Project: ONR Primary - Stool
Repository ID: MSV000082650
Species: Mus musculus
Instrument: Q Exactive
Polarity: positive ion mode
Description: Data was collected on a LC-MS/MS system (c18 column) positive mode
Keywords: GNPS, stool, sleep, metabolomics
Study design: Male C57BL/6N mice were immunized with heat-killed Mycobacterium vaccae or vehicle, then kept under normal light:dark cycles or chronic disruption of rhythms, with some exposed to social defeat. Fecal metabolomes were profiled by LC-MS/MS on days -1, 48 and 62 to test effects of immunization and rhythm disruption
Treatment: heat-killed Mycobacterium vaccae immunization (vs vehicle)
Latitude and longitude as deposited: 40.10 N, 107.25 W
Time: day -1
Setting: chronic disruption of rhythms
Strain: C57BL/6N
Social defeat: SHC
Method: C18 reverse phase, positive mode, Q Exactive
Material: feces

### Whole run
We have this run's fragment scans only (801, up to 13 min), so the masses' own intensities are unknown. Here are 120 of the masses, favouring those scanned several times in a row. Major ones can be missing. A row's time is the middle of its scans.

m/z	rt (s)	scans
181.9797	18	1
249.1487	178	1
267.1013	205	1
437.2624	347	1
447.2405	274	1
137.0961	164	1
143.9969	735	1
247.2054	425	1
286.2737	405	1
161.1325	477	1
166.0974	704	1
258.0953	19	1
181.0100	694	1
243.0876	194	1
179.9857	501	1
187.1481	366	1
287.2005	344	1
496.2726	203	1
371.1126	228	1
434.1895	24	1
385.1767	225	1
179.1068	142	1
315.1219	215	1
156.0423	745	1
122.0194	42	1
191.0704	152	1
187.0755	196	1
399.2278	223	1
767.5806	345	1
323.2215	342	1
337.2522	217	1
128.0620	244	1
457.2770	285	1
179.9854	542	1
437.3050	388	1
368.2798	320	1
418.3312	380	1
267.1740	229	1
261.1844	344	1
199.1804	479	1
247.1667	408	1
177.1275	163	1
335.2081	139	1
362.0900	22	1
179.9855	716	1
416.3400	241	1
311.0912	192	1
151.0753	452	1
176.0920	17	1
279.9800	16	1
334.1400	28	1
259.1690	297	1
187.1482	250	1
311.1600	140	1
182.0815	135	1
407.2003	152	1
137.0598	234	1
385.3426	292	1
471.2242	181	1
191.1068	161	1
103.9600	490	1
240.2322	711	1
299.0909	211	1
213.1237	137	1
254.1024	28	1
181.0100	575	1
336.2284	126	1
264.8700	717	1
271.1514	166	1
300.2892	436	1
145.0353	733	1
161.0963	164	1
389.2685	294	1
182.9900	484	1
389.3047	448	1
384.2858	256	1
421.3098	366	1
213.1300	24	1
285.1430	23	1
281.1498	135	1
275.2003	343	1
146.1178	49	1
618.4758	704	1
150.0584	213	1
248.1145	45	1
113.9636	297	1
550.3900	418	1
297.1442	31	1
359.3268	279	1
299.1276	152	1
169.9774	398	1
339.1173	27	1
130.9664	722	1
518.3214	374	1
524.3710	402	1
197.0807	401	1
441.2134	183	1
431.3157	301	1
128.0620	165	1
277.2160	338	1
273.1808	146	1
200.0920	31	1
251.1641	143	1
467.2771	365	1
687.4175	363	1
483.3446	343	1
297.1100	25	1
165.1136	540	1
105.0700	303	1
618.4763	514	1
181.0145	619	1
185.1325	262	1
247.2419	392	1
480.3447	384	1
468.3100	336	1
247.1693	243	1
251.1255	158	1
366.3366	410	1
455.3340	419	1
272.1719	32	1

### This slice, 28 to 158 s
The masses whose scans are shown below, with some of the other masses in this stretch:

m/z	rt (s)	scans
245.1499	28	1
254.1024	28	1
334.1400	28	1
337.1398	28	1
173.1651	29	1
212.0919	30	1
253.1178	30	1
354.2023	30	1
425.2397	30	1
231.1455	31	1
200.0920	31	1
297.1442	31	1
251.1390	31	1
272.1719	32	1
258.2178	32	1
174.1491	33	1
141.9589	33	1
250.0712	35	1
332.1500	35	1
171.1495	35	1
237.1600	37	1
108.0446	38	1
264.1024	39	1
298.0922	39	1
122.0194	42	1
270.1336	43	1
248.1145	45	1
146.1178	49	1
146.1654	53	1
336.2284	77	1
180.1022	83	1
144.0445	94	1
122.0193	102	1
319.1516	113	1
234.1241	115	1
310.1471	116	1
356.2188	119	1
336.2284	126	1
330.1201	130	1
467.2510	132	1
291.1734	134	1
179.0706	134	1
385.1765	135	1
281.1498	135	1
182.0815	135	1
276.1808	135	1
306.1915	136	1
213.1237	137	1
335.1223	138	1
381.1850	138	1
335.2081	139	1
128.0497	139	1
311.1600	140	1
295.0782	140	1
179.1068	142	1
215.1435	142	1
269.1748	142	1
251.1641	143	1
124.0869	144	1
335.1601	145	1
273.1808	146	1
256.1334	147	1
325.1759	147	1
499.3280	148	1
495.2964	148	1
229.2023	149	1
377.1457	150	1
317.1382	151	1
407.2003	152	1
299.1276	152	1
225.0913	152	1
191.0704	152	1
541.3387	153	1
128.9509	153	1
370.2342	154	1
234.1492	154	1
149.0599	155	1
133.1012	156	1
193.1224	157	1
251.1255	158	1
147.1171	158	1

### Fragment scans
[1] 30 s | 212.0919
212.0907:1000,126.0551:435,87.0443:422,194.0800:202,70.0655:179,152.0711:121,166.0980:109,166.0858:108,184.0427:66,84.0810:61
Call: Likely formula C10H13NO4 ([M+H]+, ion C10H14NO4+).
Peak assignments:
70.0655 C4H8N+ loss of C6H6O4
84.0810 C5H10N+ loss of C5H4O4
87.0443 C4H7O2+ loss of C6H7NO2
126.0551 C6H8NO2+ loss of C4H6O2
152.0711 C8H10NO2+ loss of C2H4O2
166.0858 C9H12NO2+ loss of CH2O2
212.0907 precursor

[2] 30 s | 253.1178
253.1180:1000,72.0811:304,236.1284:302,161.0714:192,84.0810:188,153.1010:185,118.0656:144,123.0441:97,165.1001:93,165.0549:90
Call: Tentative composition C12H17N2O4+.
Peak assignments:
72.0811 C4H10N+ loss of C8H7NO4
84.0810 C5H10N+ loss of C7H7NO4
118.0656 C8H8N+ loss of C4H9NO4
123.0441 C7H7O2+ loss of C5H10N2O2
161.0714 C9H9N2O+ loss of C3H8O3
165.0549 C9H9O3+ loss of C3H8N2O
253.1180 precursor
Candidates for C12H16N2O4 [M+H]+, with the chance of each:
0.08 CC(N)C(=O)NC(Cc1ccc(O)cc1)C(=O)O
0.04 H-Beta-Ala-Tyr-OH, NCCC(=O)NC(Cc1ccc(O)cc1)C(=O)O
0.88 something else

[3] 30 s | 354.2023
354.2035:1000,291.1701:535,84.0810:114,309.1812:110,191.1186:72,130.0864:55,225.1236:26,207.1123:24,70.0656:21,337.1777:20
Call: Tentative composition C17H28N3O5+.
Peak assignments:
70.0656 C4H8N+
84.0810 C5H10N+
130.0864 C6H12NO2+
191.1186 C11H15N2O+ loss of C6H13NO4
207.1123 C11H15N2O2+ loss of C6H13NO3
225.1236 C11H17N2O3+ loss of C6H11NO2
291.1701 C16H23N2O3+ loss of CH5NO2
309.1812 C16H25N2O4+ loss of CH3NO
354.2035 precursor

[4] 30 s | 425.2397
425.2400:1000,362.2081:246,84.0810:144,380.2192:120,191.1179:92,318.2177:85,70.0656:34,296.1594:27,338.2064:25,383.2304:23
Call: Likely formula C20H32N4O6 ([M+H]+, ion C20H33N4O6+). Class: Carboxylic acids and derivatives.
Peak assignments:
70.0656 C4H8N+
84.0810 C5H10N+
191.1179 C11H15N2O+
296.1594 C14H22N3O4+ loss of C6H11NO2
318.2177 C18H28N3O2+ loss of C2H5NO4
338.2064 C17H28N3O4+ loss of C3H5NO2
362.2081 C19H28N3O4+ loss of CH5NO2
380.2192 C19H30N3O5+ loss of CH3NO
425.2400 precursor

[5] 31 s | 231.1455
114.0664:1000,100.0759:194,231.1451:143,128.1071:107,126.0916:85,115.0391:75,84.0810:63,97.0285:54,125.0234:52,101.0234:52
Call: Likely formula C9H18N4O3 ([M+H]+, ion C9H19N4O3+).
Peak assignments:
84.0810 C5H10N+ loss of C4H9N3O3
97.0285 C5H5O2+ loss of C4H14N4O
100.0759 C5H10NO+ loss of C4H9N3O2
101.0234 C4H5O3+ loss of C5H14N4
114.0664 C4H8N3O+ loss of C5H11NO2
115.0391 C5H7O3+ loss of C4H12N4
125.0234 C6H5O3+
126.0916 C7H12NO+ loss of C2H7N3O2
128.1071 C7H14NO+ loss of C2H5N3O2
231.1451 precursor

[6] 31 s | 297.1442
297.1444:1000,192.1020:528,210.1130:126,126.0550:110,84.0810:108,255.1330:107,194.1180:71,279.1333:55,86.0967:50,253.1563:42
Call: Likely formula C14H20N2O5 ([M+H]+, ion C14H21N2O5+).
Peak assignments:
84.0810 C5H10N+
86.0967 C5H12N+
126.0550 C6H8NO2+ loss of C8H13NO3
192.1020 C11H14NO2+ loss of C3H7NO3
194.1180 C11H16NO2+ loss of C3H5NO3
210.1130 C11H16NO3+ loss of C3H5NO2
255.1330 C12H19N2O4+ loss of C2H2O
279.1333 C14H19N2O4+ loss of H2O
297.1444 precursor
Candidates for C14H20N2O5 [M+H]+, with the chance of each:
0.07 CC(=O)NC(CCCCn1cc(O)c(=O)cc1C)C(=O)O (in silico)
0.05 CC(=O)NC(CCCCn1ccc(=O)c(O)c1C)C(=O)O (in silico)
0.04 CC(=O)NC(CCCCNCC(=O)c1ccco1)C(=O)O (in silico)
0.84 something else

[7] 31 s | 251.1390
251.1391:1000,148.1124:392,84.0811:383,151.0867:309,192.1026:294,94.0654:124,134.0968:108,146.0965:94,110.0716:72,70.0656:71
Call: The ion is C13H19N2O3+.
Peak assignments:
70.0656 C4H8N+ loss of C9H11NO3
84.0811 C5H10N+ loss of C8H9NO3
94.0654 C6H8N+ loss of C7H11NO3
134.0968 C9H12N+ loss of C4H7NO3
146.0965 C10H12N+ loss of C3H7NO3
148.1124 C10H14N+ loss of C3H5NO3
151.0867 C8H11N2O+ loss of C5H8O2
192.1026 C11H14NO2+ loss of C2H5NO
251.1391 precursor
Candidates for C13H18N2O3 [M+H]+, with the chance of each:
0.20 CC(=O)N1CCCCC1c1ccc(C(=O)O)n1C
0.07 2-[(2-anilinoacetyl)amino]-3-methylbutanoic acid, CC(C)C(NC(=O)CNc1ccccc1)C(=O)O
0.73 something else

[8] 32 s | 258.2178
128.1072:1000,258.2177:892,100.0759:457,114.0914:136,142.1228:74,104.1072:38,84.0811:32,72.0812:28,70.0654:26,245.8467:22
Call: Likely formula C13H27N3O2 ([M+H]+, ion C13H28N3O2+).
Peak assignments:
100.0759 C5H10NO+ loss of C8H18N2O
114.0914 C6H12NO+ loss of C7H16N2O
128.1072 C7H14NO+ loss of C6H14N2O
142.1228 C8H16NO+ loss of C5H12N2O
258.2177 precursor
Candidates for C13H27N3O2 [M+H]+, with the chance of each:
0.12 CCCC(=O)NCCCCNCCCNC(C)=O (in silico)
0.07 CCCC(=O)NCCCNCCCCNC(C)=O (in silico)
0.81 something else

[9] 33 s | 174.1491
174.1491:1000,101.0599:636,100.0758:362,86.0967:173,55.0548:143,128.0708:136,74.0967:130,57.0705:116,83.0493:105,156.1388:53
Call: Likely formula C9H19NO2 ([M+H]+, ion C9H20NO2+).
Peak assignments:
55.0548 C4H7+ loss of C5H13NO2
57.0705 C4H9+ loss of C5H11NO2
74.0967 C4H12N+ loss of C5H8O2
83.0493 C5H7O+
86.0967 C5H12N+ loss of C4H8O2
100.0758 C5H10NO+ loss of C4H10O
101.0599 C5H9O2+ loss of C4H11N
156.1388 C9H18NO+ loss of H2O
174.1491 precursor

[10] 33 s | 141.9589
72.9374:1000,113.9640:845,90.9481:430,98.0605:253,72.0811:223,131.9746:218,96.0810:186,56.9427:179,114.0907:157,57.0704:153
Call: Reads as iron adduct ion (FeC3H4NO2+).

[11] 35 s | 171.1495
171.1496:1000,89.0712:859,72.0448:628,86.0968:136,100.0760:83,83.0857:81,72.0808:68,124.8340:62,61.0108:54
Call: Likely formula C9H18N2O ([M+H]+, ion C9H19N2O+).
Peak assignments:
72.0448 C3H6NO+ loss of C6H13N
72.0808 C4H10N+ loss of C5H9NO
83.0857 C6H11+ loss of C3H8N2O
86.0968 C5H12N+ loss of C4H7NO
89.0712 C3H9N2O+ loss of C6H10
100.0760 C5H10NO+ loss of C4H9N
171.1496 precursor
Candidates for C9H18N2O [M+H]+, with the chance of each:
0.27 3-Cyclohexyl-1,1-dimethylurea, CN(C)C(=O)NC1CCCCC1
0.73 something else

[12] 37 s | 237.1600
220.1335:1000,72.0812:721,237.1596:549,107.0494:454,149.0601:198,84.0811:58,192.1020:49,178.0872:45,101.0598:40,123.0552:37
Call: [M+H]+ of C13H20N2O2; best candidate, uncertain: N-(4-aminobutyl)-3-(4-hydroxyphenyl)propanimidic acid, NCCCCNC(=O)CCc1ccc(O)cc1.
Peak assignments:
72.0812 C4H10N+ loss of C9H11NO2
84.0811 C5H10N+ loss of C8H11NO2
101.0598 C5H9O2+ loss of C8H12N2
107.0494 C7H7O+ loss of C6H14N2O
149.0601 C9H9O2+ loss of C4H12N2
178.0872 C10H12NO2+ loss of C3H9N
192.1020 C11H14NO2+ loss of C2H7N
220.1335 C13H18NO2+ loss of NH3
237.1596 precursor
Candidates for C13H20N2O2 [M+H]+, with the chance of each:
0.63 N-(4-aminobutyl)-3-(4-hydroxyphenyl)propanimidic acid, NCCCCNC(=O)CCc1ccc(O)cc1
0.04 N-(4-aminobutyl)-3-(2-hydroxyphenyl)propanamide, NCCCCNC(=O)CCc1ccccc1O
0.33 something else

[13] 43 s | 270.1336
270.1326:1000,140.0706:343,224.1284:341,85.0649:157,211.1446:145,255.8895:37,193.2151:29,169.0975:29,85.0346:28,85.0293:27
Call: Tentative composition C13H20NO5+.
Peak assignments:
85.0293 C4H5O2+ loss of C9H15NO3
85.0649 C5H9O+ loss of C8H11NO4
140.0706 C7H10NO2+ loss of C6H10O3
224.1284 C12H18NO3+ loss of CH2O2
270.1326 precursor

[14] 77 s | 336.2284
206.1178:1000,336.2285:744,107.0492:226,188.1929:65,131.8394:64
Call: Likely formula C18H29N3O3 ([M+H]+, ion C18H30N3O3+). A better scan would help confirm this.
Peak assignments:
107.0492 C7H7O+
206.1178 C12H16NO2+ loss of C6H14N2O
336.2285 precursor
Candidates for C18H29N3O3 [M+H]+, with the chance of each:
0.20 CC(=O)NCCCCNCCCNC(=O)CCc1ccc(O)cc1 (in silico)
0.80 something else

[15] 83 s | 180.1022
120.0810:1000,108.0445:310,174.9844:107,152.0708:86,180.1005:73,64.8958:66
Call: Likely formula C10H13NO2 ([M+H]+, ion C10H14NO2+).
Peak assignments:
108.0445 C6H6NO+ loss of C4H8O
120.0810 C8H10N+ loss of C2H4O2
152.0708 C8H10NO2+ loss of C2H4
180.1005 precursor
Candidates for C10H13NO2 [M+H]+, with the chance of each:
0.06 N-[4-(2-hydroxyethyl)phenyl]acetamide, CC(=O)Nc1ccc(CCO)cc1
0.04 Methyl l-phenylalaninate, COC(=O)C(N)Cc1ccccc1
0.90 something else

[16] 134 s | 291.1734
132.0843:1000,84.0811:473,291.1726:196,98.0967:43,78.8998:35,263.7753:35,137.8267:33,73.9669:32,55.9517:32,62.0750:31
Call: Likely formula C13H26N2O3S ([M+H]+, ion C13H27N2O3S+).
Peak assignments:
84.0811 C5H10N+
98.0967 C6H12N+ loss of C7H15NO3S
132.0843 C6H14NS+ loss of C7H13NO3
291.1726 precursor

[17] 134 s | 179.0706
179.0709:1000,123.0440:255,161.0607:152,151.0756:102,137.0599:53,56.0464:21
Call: Likely formula C10H10O3 ([M+H]+, ion C10H11O3+).
Peak assignments:
123.0440 C7H7O2+ loss of C3H4O
137.0599 C8H9O2+ loss of C2H2O
151.0756 C9H11O2+ loss of CO
161.0607 C10H9O2+ loss of H2O
179.0709 precursor
Candidates, with the chance of each:
0.10 6-hydroxy-4,5-dihydro-3H-1-benzoxepin-2-one, O=C1CCCc2c(O)cccc2O1 as [M+H]+
0.07 1-methyl-10-oxatricyclo[5.2.1.02,6]dec-8-ene-3,5-dione, CC12C=CC(O1)C1C(=O)CC(=O)C12 as [M+H]+
0.06 3-(3,4-dihydroxyphenyl)-2-methylpropanoic acid, CC(Cc1ccc(O)c(O)c1)C(=O)O as [M+H-H2O]+
0.77 something else

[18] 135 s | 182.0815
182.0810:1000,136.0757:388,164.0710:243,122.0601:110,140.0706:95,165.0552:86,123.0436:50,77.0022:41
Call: Likely formula C9H11NO3 ([M+H]+, ion C9H12NO3+).
Peak assignments:
122.0601 C7H8NO+ loss of C2H4O2
123.0436 C7H7O2+ loss of C2H5NO
136.0757 C8H10NO+ loss of CH2O2
140.0706 C7H10NO2+ loss of C2H2O
164.0710 C9H10NO2+ loss of H2O
165.0552 C9H9O3+ loss of NH3
182.0810 precursor

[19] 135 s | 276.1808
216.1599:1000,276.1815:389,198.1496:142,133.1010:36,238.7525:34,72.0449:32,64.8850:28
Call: Likely formula C13H25NO5 ([M+H]+, ion C13H26NO5+).
Peak assignments:
198.1496 C11H20NO2+ loss of C2H6O3
216.1599 C11H22NO3+ loss of C2H4O2
276.1815 precursor

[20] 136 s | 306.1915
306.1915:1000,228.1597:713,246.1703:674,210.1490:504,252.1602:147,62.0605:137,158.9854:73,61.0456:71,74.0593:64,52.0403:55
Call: Likely formula C14H27NO6 ([M+H]+, ion C14H28NO6+).
Peak assignments:
62.0605 C2H8NO+
74.0593 C3H8NO+
210.1490 C12H20NO2+
228.1597 C12H22NO3+ loss of C2H6O3
246.1703 C12H24NO4+ loss of C2H4O2
252.1602 C14H22NO3+ loss of 3 H2O
306.1915 precursor

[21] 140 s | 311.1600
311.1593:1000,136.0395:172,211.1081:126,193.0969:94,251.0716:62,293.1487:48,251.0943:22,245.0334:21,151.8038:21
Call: Level 4: C15H22N2O5 | [M+H]+.
Peak assignments:
136.0395 C7H6NO2+ loss of C8H17NO3
193.0969 C10H13N2O2+ loss of C5H10O3
211.1081 C10H15N2O3+ loss of C5H8O2
293.1487 C15H21N2O4+ loss of H2O
311.1593 precursor

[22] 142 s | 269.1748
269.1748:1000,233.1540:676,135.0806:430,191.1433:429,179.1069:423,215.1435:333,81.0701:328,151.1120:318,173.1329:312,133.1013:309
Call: Likely formula C15H24O4 ([M+H]+, ion C15H25O4+).
Peak assignments:
81.0701 C6H9+ loss of C9H16O4
133.1013 C10H13+ loss of C5H12O4
135.0806 C9H11O+ loss of C6H14O3
151.1120 C10H15O+ loss of C5H10O3
173.1329 C13H17+
179.1069 C11H15O2+ loss of C4H10O2
191.1433 C13H19O+ loss of C2H6O3
215.1435 C15H19O+ loss of 3 H2O
233.1540 C15H21O2+ loss of 2 H2O
269.1748 precursor
Candidates for C15H24O4 [M+H]+, with the chance of each:
0.10 Deoxydihydro-artemisinin, CC1CCC2C(C)C(O)OC3OC4(C)CCC1C32O4
0.03 CC1CCC2C(C)COC3OC4(C)CCC1C32OO4
0.87 something else

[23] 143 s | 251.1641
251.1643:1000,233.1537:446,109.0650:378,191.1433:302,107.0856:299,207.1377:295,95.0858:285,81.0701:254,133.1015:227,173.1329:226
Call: Comes out with scan 22, and together they fit one molecule, C15H24O4, as [M+H]+ there and [M+H-H2O]+ here. So this ion is probably C15H23O3+.
Peak assignments:
81.0701 C6H9+ loss of C9H14O3
95.0858 C7H11+ loss of C8H12O3
107.0856 C8H11+ loss of C7H12O3
109.0650 C7H9O+ loss of C8H14O2
133.1015 C10H13+ loss of C5H10O3
173.1329 C13H17+ loss of C2H6O3
191.1433 C13H19O+ loss of C2H4O2
207.1377 C13H19O2+ loss of C2H4O
233.1537 C15H21O2+ loss of H2O
251.1643 precursor

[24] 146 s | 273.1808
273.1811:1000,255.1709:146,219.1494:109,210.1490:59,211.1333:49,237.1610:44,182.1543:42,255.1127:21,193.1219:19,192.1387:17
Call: Likely formula C13H24N2O4 ([M+H]+, ion C13H25N2O4+).
Peak assignments:
182.1543 C11H20NO+ loss of C2H5NO3
192.1387 C12H18NO+
193.1219 C12H17O2+
210.1490 C12H20NO2+ loss of CH5NO2
211.1333 C12H19O3+ loss of CH6N2O
219.1494 C13H19N2O+ loss of 3 H2O
237.1610 C13H21N2O2+ loss of 2 H2O
255.1709 C13H23N2O3+ loss of H2O
273.1811 precursor

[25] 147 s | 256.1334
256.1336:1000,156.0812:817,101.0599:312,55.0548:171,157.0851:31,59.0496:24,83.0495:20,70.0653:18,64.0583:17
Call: Likely formula C16H18NO2 ([M]+, ion C16H18NO2+).
Peak assignments:
55.0548 C4H7+
101.0599 C5H9O2+ loss of C11H9N
156.0812 C11H10N+ loss of C5H8O2
256.1336 precursor
Candidates for C16H18NO2 [M]+, with the chance of each:
0.18 O=C(O)CCCC[n+]1ccc(-c2ccccc2)cc1 (in silico)
0.03 O=C(O)CCCC[n+]1cccc(-c2ccccc2)c1 (in silico)
0.79 something else

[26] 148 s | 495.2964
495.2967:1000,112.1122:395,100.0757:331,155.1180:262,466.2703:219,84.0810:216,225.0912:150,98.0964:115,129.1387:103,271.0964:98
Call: Likely formula C28H38N4O4 ([M+H]+, ion C28H39N4O4+).
Peak assignments:
84.0810 C5H10N+
98.0964 C6H12N+
100.0757 C5H10NO+
112.1122 C7H14N+
129.1387 C7H17N2+
155.1180 C8H15N2O+
225.0912 C15H13O2+
271.0964 C16H15O4+
466.2703 C27H36N3O4+ loss of CH3N
495.2967 precursor
Candidates for C28H38N4O4 [M+H]+, with the chance of each:
0.18 O=C1CC2NCCCNCCCCN(CCCN1)C(=O)CCc1ccc(O)c(c1)Oc1ccc2cc1 (in silico)
0.82 something else

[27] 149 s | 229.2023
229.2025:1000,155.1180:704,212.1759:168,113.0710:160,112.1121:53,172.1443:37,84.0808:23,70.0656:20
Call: Likely formula C11H24N4O ([M+H]+, ion C11H25N4O+).
Peak assignments:
112.1121 C7H14N+ loss of C4H11N3O
113.0710 C5H9N2O+ loss of C6H16N2
155.1180 C8H15N2O+ loss of C3H10N2
172.1443 C8H18N3O+ loss of C3H7N
212.1759 C11H22N3O+ loss of NH3
229.2025 precursor
Candidates for C11H24N4O [M+H]+, with the chance of each:
0.15 NCCCNCCCCN1CCCNC1=O (in silico)
0.03 N-(3-aminopropyl)-N'-(3-isocyanatopropyl)butane-1,4-diamine, NCCCNCCCCNCCCN=C=O
0.82 something else

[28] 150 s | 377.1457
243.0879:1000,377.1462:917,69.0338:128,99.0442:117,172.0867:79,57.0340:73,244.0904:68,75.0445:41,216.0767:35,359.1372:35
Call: [M+H]+, C17H20N4O6, Cc1cc2nc3c(O)nc(=O)nc-3n(CC(O)C(O)C(O)CO)c2cc1C, Riboflavin [level 2].
Peak assignments:
57.0340 C3H5O+
69.0338 C4H5O+
75.0445 C3H7O2+
99.0442 C5H7O2+
172.0867 C10H10N3+
216.0767 C11H10N3O2+ loss of C6H11NO4
243.0879 C12H11N4O2+ loss of C5H10O4
377.1462 precursor

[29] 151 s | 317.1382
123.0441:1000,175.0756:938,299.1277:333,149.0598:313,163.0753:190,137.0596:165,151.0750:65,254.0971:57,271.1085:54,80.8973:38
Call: The ion is C18H21O5+.
Peak assignments:
123.0441 C7H7O2+ loss of C11H14O3
137.0596 C8H9O2+ loss of C10H12O3
149.0598 C9H9O2+ loss of C9H12O3
151.0750 C9H11O2+ loss of C9H10O3
163.0753 C10H11O2+ loss of C8H10O3
175.0756 C11H11O2+ loss of C7H10O3
299.1277 C18H19O4+ loss of H2O

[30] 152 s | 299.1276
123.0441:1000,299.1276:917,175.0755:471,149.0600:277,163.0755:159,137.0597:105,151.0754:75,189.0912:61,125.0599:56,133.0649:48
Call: The ion is C18H19O4+.
Peak assignments:
123.0441 C7H7O2+ loss of C11H12O2
125.0599 C7H9O2+ loss of C11H10O2
133.0649 C9H9O+ loss of C9H10O3
137.0597 C8H9O2+ loss of C10H10O2
149.0600 C9H9O2+ loss of C9H10O2
151.0754 C9H11O2+ loss of C9H8O2
163.0755 C10H11O2+ loss of C8H8O2
175.0755 C11H11O2+ loss of C7H8O2
189.0912 C12H13O2+ loss of C6H6O2
299.1276 precursor

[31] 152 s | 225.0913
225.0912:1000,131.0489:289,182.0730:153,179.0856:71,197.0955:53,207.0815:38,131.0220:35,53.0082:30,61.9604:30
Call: The ion is C15H13O2+.
Peak assignments:
131.0489 C9H7O+ loss of C6H6O
179.0856 C14H11+ loss of CH2O2
182.0730 C13H10O+•
197.0955 C14H13O+ loss of CO
207.0815 C15H11O+ loss of H2O
225.0912 precursor

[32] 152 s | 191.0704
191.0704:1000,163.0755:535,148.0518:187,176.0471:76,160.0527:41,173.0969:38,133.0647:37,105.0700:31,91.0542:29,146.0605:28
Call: The ion is C11H11O3+.
Peak assignments:
91.0542 C7H7+ loss of C4H4O3
105.0700 C8H9+ loss of C3H2O3
133.0647 C9H9O+ loss of C2H2O2
148.0518 C9H8O2+•
163.0755 C10H11O2+ loss of CO
176.0471 C10H8O3+•
191.0704 precursor

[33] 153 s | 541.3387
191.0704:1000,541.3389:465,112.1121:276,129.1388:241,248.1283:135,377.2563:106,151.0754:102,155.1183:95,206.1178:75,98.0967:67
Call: Likely formula C30H44N4O5 ([M+H]+, ion C30H45N4O5+).
Peak assignments:
98.0967 C6H12N+
112.1121 C7H14N+
129.1388 C7H17N2+
151.0754 C9H11O2+
155.1183 C8H15N2O+
191.0704 C11H11O3+
206.1178 C12H16NO2+
248.1283 C14H18NO3+
541.3389 precursor

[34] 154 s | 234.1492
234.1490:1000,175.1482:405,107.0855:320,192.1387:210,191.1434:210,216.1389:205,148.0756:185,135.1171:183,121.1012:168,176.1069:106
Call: Tentative composition C14H20NO2+.
Peak assignments:
107.0855 C8H11+ loss of C6H9NO2
121.1012 C9H13+ loss of C5H7NO2
135.1171 C10H15+ loss of C4H5NO2
148.0756 C9H10NO+ loss of C5H10O
175.1482 C13H19+ loss of CHNO2
176.1069 C11H14NO+ loss of C3H6O
191.1434 C13H19O+ loss of HNCO
192.1387 C12H18NO+ loss of C2H2O
216.1389 C14H18NO+ loss of H2O
234.1490 precursor

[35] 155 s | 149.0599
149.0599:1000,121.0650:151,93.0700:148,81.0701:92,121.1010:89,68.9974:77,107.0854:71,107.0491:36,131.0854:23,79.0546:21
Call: The ion is C9H9O2+.
Peak assignments:
68.9974 C3HO2+ loss of C6H8
79.0546 C6H7+ loss of C3H2O2
93.0700 C7H9+ loss of C2O2
107.0491 C7H7O+ loss of C2H2O
121.0650 C8H9O+ loss of CO
149.0599 precursor

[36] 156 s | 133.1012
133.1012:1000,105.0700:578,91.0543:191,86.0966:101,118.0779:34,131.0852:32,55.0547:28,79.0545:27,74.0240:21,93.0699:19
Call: Level 4: C10H13+.
Peak assignments:
55.0547 C4H7+ loss of C6H6
79.0545 C6H7+ loss of C4H6
91.0543 C7H7+ loss of C3H6
105.0700 C8H9+ loss of C2H4
133.1012 precursor

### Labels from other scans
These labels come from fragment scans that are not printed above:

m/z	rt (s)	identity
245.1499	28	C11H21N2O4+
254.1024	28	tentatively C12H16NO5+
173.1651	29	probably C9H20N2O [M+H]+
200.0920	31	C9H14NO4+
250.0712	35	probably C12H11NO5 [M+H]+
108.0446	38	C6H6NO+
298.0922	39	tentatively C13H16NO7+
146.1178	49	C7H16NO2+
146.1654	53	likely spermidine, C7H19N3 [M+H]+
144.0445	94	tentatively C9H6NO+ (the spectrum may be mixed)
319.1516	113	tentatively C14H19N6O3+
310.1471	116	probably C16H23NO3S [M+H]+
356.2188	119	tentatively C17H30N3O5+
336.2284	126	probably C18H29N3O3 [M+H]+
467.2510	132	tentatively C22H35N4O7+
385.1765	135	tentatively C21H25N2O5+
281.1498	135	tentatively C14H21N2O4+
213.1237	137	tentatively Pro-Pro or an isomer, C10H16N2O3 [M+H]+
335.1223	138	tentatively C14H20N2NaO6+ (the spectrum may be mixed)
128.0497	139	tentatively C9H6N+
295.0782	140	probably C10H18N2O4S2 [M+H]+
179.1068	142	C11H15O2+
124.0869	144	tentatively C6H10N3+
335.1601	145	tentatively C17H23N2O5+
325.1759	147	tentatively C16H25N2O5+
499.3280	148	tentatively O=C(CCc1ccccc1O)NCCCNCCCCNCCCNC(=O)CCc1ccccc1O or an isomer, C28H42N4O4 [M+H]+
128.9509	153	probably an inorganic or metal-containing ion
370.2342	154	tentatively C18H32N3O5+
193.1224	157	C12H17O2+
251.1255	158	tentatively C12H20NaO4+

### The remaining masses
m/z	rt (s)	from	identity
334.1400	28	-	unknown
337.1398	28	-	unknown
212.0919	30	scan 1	probably C10H13NO4 [M+H]+
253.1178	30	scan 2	tentatively C12H17N2O4+
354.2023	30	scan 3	tentatively C17H28N3O5+
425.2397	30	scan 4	probably C20H32N4O6 [M+H]+
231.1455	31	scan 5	probably C9H18N4O3 [M+H]+
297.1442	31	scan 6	probably C14H20N2O5 [M+H]+
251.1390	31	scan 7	C13H19N2O3+
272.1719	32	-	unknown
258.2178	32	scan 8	probably C13H27N3O2 [M+H]+
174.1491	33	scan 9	probably C9H19NO2 [M+H]+
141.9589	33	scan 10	probably an iron adduct ion
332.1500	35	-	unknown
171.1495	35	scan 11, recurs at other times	probably C9H18N2O [M+H]+ (perhaps background, or a peak's tail)
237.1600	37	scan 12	tentatively N-(4-aminobutyl)-3-(4-hydroxyphenyl)propanimidic acid, C13H20N2O2 [M+H]+
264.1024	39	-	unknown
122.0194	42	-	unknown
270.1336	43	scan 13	tentatively C13H20NO5+
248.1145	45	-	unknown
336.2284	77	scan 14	probably C18H29N3O3 [M+H]+
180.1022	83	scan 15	probably C10H13NO2 [M+H]+
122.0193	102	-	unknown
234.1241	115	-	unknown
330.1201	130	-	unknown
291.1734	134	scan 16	probably C13H26N2O3S [M+H]+
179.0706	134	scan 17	probably C10H10O3 [M+H]+
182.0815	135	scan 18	probably C9H11NO3 [M+H]+
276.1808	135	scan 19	probably C13H25NO5 [M+H]+
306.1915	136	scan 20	probably C14H27NO6 [M+H]+
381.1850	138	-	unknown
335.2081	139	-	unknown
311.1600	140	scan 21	probably C15H22N2O5 [M+H]+
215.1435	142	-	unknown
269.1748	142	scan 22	probably C15H24O4 [M+H]+
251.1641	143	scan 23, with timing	probably [M+H-H2O]+ of the molecule that gives 269.1748 (C15H24O4)
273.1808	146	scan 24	probably C13H24N2O4 [M+H]+
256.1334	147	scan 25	probably C16H18NO2 [M]+
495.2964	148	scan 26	probably C28H38N4O4 [M+H]+
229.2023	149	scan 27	probably C11H24N4O [M+H]+
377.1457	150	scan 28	putatively Riboflavin, C17H20N4O6 [M+H]+
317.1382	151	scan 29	C18H21O5+
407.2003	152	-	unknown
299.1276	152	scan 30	C18H19O4+
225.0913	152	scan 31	C15H13O2+
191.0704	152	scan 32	C11H11O3+
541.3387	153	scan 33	probably C30H44N4O5 [M+H]+
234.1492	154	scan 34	tentatively C14H20NO2+
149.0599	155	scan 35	C9H9O2+
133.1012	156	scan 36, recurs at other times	C10H13+ (perhaps background, or a peak's tail)
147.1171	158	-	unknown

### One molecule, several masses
- At 142 s, 2 masses probably come from one molecule, C15H24O4: 269.1748 [M+H]+ and 251.1641 [M+H-H2O]+.